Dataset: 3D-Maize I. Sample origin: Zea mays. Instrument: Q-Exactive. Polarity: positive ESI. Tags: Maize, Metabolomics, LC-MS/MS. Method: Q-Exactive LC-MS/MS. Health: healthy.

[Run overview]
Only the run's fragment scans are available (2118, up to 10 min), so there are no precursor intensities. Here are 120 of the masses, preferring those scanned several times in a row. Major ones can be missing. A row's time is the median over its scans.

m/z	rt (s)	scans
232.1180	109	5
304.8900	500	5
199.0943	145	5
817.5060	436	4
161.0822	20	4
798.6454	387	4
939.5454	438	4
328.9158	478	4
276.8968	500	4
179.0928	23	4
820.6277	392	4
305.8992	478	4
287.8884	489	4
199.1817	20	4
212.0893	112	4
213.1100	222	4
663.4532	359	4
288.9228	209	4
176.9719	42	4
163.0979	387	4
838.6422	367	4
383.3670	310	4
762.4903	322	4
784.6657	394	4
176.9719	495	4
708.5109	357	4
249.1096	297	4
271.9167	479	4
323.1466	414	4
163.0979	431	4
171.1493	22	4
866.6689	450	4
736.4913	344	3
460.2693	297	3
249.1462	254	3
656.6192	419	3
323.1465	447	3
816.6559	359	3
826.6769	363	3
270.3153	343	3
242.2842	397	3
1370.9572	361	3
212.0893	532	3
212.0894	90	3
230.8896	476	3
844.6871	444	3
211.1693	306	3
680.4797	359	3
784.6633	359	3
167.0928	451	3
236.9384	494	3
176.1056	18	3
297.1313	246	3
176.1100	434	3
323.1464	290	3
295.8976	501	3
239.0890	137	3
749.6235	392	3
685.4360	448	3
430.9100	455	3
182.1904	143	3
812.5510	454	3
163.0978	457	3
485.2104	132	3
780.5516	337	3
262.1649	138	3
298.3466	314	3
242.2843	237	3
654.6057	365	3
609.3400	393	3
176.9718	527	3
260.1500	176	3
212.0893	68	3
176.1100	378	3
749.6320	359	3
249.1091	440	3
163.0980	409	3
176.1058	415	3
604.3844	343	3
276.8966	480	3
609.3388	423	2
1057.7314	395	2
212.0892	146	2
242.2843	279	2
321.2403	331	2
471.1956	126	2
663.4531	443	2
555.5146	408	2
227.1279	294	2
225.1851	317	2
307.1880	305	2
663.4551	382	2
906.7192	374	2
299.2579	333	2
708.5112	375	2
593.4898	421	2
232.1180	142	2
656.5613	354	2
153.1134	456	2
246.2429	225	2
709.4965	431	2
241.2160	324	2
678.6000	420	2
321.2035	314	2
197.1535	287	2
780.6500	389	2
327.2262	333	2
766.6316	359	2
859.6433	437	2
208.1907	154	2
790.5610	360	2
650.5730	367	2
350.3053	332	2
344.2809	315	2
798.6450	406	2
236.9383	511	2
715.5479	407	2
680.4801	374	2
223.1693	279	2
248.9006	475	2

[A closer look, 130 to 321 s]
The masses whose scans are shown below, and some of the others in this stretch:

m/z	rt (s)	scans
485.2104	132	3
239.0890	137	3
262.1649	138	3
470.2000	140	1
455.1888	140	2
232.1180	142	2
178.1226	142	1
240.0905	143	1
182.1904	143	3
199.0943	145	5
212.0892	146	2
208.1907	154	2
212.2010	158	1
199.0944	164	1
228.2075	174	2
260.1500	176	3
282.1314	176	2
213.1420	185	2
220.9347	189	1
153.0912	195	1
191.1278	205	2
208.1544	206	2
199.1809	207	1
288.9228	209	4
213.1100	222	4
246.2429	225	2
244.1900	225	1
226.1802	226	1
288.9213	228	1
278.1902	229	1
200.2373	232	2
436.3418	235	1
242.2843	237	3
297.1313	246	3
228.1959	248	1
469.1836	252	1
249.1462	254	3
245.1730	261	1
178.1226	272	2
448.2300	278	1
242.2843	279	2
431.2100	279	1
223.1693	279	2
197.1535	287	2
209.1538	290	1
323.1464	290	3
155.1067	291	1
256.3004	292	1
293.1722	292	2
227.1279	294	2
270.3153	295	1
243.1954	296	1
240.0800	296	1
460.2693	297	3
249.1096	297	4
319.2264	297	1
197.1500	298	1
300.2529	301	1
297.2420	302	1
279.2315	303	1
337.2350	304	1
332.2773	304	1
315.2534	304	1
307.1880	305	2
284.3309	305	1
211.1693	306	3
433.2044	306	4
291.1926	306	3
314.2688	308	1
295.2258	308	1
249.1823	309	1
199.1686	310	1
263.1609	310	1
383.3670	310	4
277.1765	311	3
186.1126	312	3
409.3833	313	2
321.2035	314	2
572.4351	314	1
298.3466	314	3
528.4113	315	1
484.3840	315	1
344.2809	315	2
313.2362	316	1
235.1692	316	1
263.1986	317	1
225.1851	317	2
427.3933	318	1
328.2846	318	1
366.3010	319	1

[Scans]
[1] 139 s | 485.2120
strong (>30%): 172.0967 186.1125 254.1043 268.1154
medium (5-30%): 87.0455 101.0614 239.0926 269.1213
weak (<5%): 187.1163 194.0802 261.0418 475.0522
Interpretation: Likely formula C10H17NO5 ([2M+Na]+, ion C20H34N2NaO10+). Another ion of the same compound would help confirm this.

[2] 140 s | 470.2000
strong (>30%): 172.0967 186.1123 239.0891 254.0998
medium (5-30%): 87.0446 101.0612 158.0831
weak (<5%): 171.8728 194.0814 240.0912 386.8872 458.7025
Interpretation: Low-mass fragments fit 87.0446 C4H7O2+. Formula: undetermined. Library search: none.

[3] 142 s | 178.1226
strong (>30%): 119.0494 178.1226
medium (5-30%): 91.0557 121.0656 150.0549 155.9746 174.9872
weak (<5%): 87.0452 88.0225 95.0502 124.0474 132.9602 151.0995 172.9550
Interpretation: Neutral losses: C3H9N to 119.0494. Fragment formulas: 121.0656 C8H9O+, 119.0494 C8H7O+, 95.0502 C6H7O+. Ion formula C11H16NO+; adduct and structure open.

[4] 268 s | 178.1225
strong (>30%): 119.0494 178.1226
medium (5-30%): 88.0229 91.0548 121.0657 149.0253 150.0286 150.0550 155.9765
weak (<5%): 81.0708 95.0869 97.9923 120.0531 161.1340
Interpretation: Neutral losses: C3H9N to 119.0494. Assigned ions: 121.0657 C8H9O+, 119.0494 C8H7O+, 95.0869 C7H11+, 91.0548 C7H7+, 81.0708 C6H9+. Ion formula C11H16NO+; adduct and structure open.

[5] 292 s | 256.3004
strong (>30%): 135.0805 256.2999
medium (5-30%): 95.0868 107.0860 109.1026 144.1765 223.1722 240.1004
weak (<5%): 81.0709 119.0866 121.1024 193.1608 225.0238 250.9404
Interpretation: Ion formula C17H38N+; adduct and structure open. This scan alone may not settle the call.

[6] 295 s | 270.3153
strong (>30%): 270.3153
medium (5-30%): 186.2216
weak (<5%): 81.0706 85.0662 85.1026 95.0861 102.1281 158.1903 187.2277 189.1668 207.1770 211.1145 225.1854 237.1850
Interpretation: Ion formula C18H40N+; adduct and structure open. Class: Organonitrogen compounds. This scan alone may not settle the call.

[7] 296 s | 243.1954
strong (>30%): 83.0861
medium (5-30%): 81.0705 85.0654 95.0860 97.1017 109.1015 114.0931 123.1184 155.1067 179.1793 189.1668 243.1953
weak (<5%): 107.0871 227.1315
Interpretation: Peaks explained: 155.1067 C9H15O2+, 109.1015 C8H13+, 95.0860 C7H11+, 83.0861 C6H11+. Likely formula C14H26O3 ([M+H]+, ion C14H27O3+).

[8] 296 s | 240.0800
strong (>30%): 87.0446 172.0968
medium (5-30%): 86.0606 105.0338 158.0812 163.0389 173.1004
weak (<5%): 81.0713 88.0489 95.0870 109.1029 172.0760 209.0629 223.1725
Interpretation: Low-mass fragments fit 87.0446 C4H7O2+, 86.0606 C4H8NO+. Formula: undetermined. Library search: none.

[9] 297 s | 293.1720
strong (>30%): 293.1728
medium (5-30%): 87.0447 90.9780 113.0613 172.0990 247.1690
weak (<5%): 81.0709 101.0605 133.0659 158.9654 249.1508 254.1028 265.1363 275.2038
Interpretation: Tentative composition C12H25N2O6+. This spectrum alone may not be enough to confirm it.

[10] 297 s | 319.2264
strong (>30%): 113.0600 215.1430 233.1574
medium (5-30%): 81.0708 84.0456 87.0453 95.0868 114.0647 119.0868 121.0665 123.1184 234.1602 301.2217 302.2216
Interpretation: Assigned product ions: 215.1430 C15H19O+, 119.0868 C9H11+, 113.0600 C6H9O2+, 95.0868 C7H11+, 87.0453 C4H7O2+, 81.0708 C6H9+. Likely formula C20H30O3 ([M+H]+, ion C20H31O3+).

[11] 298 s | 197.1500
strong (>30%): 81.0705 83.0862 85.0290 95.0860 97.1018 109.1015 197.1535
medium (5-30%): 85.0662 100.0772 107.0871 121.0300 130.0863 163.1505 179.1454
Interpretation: Formula: undetermined. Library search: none.

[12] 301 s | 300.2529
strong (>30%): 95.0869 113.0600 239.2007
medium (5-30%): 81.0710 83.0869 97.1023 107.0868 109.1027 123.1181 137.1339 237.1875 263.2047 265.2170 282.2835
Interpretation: Assigned product ions: 239.2007 C15H27O2+, 113.0600 C6H9O2+, 95.0869 C7H11+. Ion formula C17H34NO3+; adduct and structure open.

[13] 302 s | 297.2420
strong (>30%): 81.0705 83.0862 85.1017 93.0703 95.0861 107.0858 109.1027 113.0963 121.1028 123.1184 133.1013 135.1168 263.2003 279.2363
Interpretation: Ion formula C18H33O3+; adduct and structure open. This scan alone may not settle the call.

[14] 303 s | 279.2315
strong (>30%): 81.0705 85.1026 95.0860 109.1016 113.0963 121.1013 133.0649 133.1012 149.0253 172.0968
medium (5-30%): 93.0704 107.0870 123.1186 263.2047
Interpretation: Candidate ion formulas, none certain: C18H31O2+ 0.60. If C18H31O2+: peaks explained: 133.0649 C9H9O+, 113.0963 C7H13O+, 95.0860 C7H11+, 81.0705 C6H9+. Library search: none.

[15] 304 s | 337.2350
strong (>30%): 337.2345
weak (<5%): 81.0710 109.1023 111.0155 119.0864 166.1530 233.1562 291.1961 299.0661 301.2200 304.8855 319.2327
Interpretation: Tentative composition C18H34NaO4+. This scan alone may not settle the call.

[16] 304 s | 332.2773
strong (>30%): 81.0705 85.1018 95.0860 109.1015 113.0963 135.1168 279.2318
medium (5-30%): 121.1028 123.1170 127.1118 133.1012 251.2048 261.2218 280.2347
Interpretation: Likely formula C18H34O4 ([M+NH4]+, ion C18H38NO4+).

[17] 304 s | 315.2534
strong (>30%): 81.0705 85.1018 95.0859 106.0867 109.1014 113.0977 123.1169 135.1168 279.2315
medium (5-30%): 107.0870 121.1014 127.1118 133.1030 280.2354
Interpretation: Assigned product ions: 109.1014 C8H13+, 95.0859 C7H11+, 81.0705 C6H9+. Likely formula C18H34O4 ([M+H]+, ion C18H35O4+). Class: Fatty Acyls.

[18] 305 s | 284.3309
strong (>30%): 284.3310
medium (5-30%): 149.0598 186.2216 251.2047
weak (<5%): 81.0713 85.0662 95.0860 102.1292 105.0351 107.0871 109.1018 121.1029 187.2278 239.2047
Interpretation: Tentative composition C19H42N+. Class: Organonitrogen compounds.

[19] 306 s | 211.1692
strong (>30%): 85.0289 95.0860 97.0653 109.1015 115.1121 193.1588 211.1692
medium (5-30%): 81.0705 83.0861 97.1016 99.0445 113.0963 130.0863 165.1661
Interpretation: Neutral losses: H2O to 193.1588. Fragments: 115.1121 C7H15O+, 97.0653 C6H9O+, 85.0289 C4H5O2+. Likely formula C13H22O2 ([M+H]+, ion C13H23O2+).

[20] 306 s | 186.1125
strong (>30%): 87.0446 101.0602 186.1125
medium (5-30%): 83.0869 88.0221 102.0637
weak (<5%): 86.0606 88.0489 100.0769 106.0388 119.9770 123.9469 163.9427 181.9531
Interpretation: Fragment formulas: 101.0602 C5H9O2+, 87.0446 C4H7O2+, 86.0606 C4H8NO+. Ion formula C9H16NO3+; adduct and structure open.

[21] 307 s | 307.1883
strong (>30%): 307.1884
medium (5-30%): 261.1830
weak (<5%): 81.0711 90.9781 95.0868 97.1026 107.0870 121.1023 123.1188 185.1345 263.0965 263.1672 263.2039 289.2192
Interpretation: Neutral losses: CH2O2 to 261.1830. Tentative composition C16H28NaO4+.

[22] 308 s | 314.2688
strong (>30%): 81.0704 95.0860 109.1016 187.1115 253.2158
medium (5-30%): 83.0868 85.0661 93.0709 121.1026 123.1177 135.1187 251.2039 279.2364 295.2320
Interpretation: Low-mass fragments fit 123.1177 C9H15+, 109.1016 C8H13+, 95.0860 C7H11+, 93.0709 C7H9+, 81.0704 C6H9+. Formula: undetermined. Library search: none.

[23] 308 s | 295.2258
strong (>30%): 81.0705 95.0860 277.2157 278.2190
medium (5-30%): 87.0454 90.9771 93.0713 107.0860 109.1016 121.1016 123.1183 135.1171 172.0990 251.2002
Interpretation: Neutral losses: H2O to 277.2157. Low-mass fragments fit 135.1171 C10H15+, 109.1016 C8H13+, 107.0860 C8H11+, 95.0860 C7H11+, 81.0705 C6H9+. Formula: undetermined. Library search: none.

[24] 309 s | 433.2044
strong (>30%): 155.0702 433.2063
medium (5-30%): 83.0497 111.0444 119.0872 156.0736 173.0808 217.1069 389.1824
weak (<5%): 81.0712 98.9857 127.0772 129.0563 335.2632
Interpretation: Assigned ions: 173.0808 C8H13O4+, 155.0702 C8H11O3+, 111.0444 C6H7O2+. Tentatively 1,4,7,14,17,20-hexaoxacyclohexacosane-8,13,21,26-tetrone, O=C1CCCCC(=O)OCCOCCOC(=O)CCCCC(=O)OCCOCCO1 (C20H32O10, [M+H]+). Class: Carboxylic acids and derivatives.
Possible structures for C20H32O10 [M+H]+ (probability): 1,4,7,14,17,20-hexaoxacyclohexacosane-8,13,21,26-tetrone, O=C1CCCCC(=O)OCCOCCOC(=O)CCCCC(=O)OCCOCCO1 0.65; other 0.35

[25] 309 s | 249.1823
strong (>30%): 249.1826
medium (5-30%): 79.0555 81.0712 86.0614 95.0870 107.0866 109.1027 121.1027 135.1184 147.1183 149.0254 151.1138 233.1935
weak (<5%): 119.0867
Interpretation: Likely formula C14H26O2 ([M+Na]+, ion C14H26NaO2+). Another ion of the same compound would help confirm this.

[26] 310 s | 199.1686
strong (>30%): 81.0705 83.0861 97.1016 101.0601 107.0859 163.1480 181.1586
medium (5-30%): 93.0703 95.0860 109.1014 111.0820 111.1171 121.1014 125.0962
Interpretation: Neutral losses: H2O to 181.1586, 2 H2O to 163.1480. Assigned ions: 163.1480 C12H19+, 97.1016 C7H13+. Likely formula C12H22O2 ([M+H]+, ion C12H23O2+).

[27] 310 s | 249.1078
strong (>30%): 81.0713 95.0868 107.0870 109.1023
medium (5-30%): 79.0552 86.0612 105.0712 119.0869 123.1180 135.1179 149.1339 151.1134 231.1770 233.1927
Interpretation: Low-mass fragments fit 135.1179 C10H15+, 123.1180 C9H15+, 109.1023 C8H13+, 105.0712 C8H9+, 86.0612 C4H8NO+. Formula: undetermined. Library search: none.

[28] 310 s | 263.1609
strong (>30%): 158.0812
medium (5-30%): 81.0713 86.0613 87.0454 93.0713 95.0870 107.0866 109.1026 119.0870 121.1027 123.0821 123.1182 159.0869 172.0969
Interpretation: Tentative composition C11H23N2O5+. This scan alone may not settle the call.

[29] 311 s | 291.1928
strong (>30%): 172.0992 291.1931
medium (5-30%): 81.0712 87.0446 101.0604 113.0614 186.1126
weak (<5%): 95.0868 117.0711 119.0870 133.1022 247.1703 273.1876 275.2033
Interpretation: Low-mass fragments fit 101.0604 C5H9O2+, 87.0446 C4H7O2+. Formula: undetermined. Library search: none.

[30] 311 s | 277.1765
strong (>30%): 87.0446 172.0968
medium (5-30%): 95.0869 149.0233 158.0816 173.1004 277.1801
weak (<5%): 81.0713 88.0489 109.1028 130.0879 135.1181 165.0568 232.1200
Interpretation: Peaks explained: 172.0968 C8H14NO3+, 158.0816 C7H12NO3+, 149.0233 C8H5O3+, 95.0869 C7H11+, 87.0446 C4H7O2+. Tentative composition C12H25N2O5+.

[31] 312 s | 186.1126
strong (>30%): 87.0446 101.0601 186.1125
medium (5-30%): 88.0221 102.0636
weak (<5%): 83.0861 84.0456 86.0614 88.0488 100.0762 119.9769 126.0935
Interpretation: Ion formula C9H16NO3+; adduct and structure open. May be an in-source fragment.

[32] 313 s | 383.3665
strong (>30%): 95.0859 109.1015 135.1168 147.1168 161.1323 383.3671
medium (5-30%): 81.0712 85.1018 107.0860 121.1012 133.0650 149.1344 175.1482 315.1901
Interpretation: Assigned product ions: 161.1323 C12H17+, 147.1168 C11H15+, 109.1015 C8H13+. Ion formula C28H47+; adduct and structure open.
Possible structures (probability): Campesterol, CC(C)C(C)CCC(C)C1CCC2C3CC=C4CC(O)CCC4(C)C3CCC12C as [M+H-H2O]+ 0.26; 6alpha-hydroxycampestanol, CC(C)C(C)CCC(C)C1CCC2C3CC(O)C4CC(O)CCC4(C)C3CCC12C as [M+H-2H2O]+ 0.04; other 0.70

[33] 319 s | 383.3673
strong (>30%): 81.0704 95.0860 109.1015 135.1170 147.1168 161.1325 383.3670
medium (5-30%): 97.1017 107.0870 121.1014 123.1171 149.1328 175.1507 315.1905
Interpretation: Fragment formulas: 161.1325 C12H17+, 147.1168 C11H15+. Ion formula C28H47+; adduct and structure open. Class: Steroids and steroid derivatives.
Possible structures (probability): Campesterol, CC(C)C(C)CCC(C)C1CCC2C3CC=C4CC(O)CCC4(C)C3CCC12C as [M+H-H2O]+ 0.26; 6alpha-hydroxycampestanol, CC(C)C(C)CCC(C)C1CCC2C3CC(O)C4CC(O)CCC4(C)C3CCC12C as [M+H-2H2O]+ 0.04; other 0.70

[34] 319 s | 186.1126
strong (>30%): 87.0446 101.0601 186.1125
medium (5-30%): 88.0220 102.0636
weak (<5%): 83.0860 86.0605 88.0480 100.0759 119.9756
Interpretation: Assigned product ions: 101.0601 C5H9O2+, 87.0446 C4H7O2+. Ion formula C9H16NO3+; adduct and structure open. May be an in-source fragment.

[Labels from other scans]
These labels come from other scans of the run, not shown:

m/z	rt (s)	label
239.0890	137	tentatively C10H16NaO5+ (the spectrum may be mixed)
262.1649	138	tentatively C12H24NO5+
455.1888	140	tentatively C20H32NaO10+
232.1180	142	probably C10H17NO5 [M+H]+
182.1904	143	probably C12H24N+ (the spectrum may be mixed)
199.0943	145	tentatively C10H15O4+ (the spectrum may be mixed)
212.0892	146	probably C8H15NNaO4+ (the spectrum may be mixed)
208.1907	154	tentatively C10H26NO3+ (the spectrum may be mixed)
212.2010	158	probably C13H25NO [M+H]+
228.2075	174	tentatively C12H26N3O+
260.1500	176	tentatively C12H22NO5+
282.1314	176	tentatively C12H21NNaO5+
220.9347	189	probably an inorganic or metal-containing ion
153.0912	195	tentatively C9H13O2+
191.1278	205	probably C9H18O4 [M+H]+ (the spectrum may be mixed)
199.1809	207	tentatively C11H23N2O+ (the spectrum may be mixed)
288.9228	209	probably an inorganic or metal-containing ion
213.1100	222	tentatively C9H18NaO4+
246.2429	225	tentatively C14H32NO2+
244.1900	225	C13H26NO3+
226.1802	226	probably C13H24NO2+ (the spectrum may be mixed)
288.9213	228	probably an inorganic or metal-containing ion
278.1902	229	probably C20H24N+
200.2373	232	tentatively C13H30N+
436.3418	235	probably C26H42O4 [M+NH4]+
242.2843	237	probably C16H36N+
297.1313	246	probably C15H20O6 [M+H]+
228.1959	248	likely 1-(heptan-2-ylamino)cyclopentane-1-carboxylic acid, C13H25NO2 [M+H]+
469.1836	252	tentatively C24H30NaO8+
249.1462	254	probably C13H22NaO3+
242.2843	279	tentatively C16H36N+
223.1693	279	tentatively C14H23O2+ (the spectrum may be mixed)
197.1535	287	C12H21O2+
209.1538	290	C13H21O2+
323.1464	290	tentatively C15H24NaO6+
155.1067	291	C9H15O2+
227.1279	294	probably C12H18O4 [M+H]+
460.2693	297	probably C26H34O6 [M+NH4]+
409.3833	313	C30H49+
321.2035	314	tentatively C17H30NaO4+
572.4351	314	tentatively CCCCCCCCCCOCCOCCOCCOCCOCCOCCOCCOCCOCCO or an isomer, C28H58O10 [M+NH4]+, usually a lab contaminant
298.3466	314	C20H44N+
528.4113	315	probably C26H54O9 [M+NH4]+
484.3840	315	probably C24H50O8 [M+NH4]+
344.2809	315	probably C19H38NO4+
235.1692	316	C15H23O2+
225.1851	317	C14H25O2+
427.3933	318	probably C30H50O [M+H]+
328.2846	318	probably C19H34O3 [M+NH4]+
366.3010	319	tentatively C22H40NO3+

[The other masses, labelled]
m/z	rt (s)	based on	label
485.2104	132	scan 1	probably C10H17NO5 [2M+Na]+
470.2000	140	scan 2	unknown
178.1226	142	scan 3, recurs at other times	probably C11H16NO+ (perhaps background, or a peak's tail)
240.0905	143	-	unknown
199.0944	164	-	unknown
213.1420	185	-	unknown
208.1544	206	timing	probably [M+NH4]+ of the molecule that gives 191.1278 (C9H18O4)
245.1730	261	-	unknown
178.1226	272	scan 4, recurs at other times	probably C11H16NO+ (perhaps background, or a peak's tail)
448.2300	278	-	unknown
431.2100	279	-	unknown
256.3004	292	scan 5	probably C17H38N+
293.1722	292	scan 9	tentatively C12H25N2O6+
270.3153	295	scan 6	probably C18H40N+
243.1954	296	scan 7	probably C14H26O3 [M+H]+
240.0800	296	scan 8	unknown
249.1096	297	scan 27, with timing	probably [M+Na]+ of the molecule that gives 227.1279 (C12H18O4)
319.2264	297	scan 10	probably C20H30O3 [M+H]+
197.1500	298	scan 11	unknown
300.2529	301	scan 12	C17H34NO3+
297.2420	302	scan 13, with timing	probably [M+H-H2O]+ of the molecule that gives 315.2534 (C18H34O4)
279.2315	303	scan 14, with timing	probably [M+H-2H2O]+ of the molecule that gives 315.2534 (C18H34O4)
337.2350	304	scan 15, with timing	probably [M+Na]+ of the molecule that gives 315.2534 (C18H34O4)
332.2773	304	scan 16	probably C18H34O4 [M+NH4]+
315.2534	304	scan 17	probably C18H34O4 [M+H]+
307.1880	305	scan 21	tentatively C16H28NaO4+
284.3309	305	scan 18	tentatively C19H42N+
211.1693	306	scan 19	probably C13H22O2 [M+H]+
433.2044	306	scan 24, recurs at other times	tentatively 1,4,7,14,17,20-hexaoxacyclohexacosane-8,13,21,26-tetrone, C20H32O10 [M+H]+, usually a lab contaminant (perhaps background, or a peak's tail)
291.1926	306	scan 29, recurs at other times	unknown (perhaps background, or a peak's tail)
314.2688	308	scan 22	unknown
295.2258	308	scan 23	unknown
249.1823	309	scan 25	probably C14H26O2 [M+Na]+
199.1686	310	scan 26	probably C12H22O2 [M+H]+
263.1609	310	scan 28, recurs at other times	tentatively C11H23N2O5+ (perhaps background, or a peak's tail)
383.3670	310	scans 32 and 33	C28H47+
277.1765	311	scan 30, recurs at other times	tentatively C12H25N2O5+ (perhaps background, or a peak's tail)
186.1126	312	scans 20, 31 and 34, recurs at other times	C9H16NO3+ (perhaps background, or a peak's tail)
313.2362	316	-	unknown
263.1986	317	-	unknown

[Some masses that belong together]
- At 205 s, 2 masses probably come from one molecule, C9H18O4: 191.1278 [M+H]+ and 208.1544 [M+NH4]+.
- At 294 s, 2 masses probably come from one molecule, C12H18O4: 227.1279 [M+H]+ and 249.1096 [M+Na]+.
- At 304 s, 4 masses probably come from one molecule, C18H34O4: 315.2534 [M+H]+, 337.2350 [M+Na]+, 297.2420 [M+H-H2O]+ and 279.2315 [M+H-2H2O]+.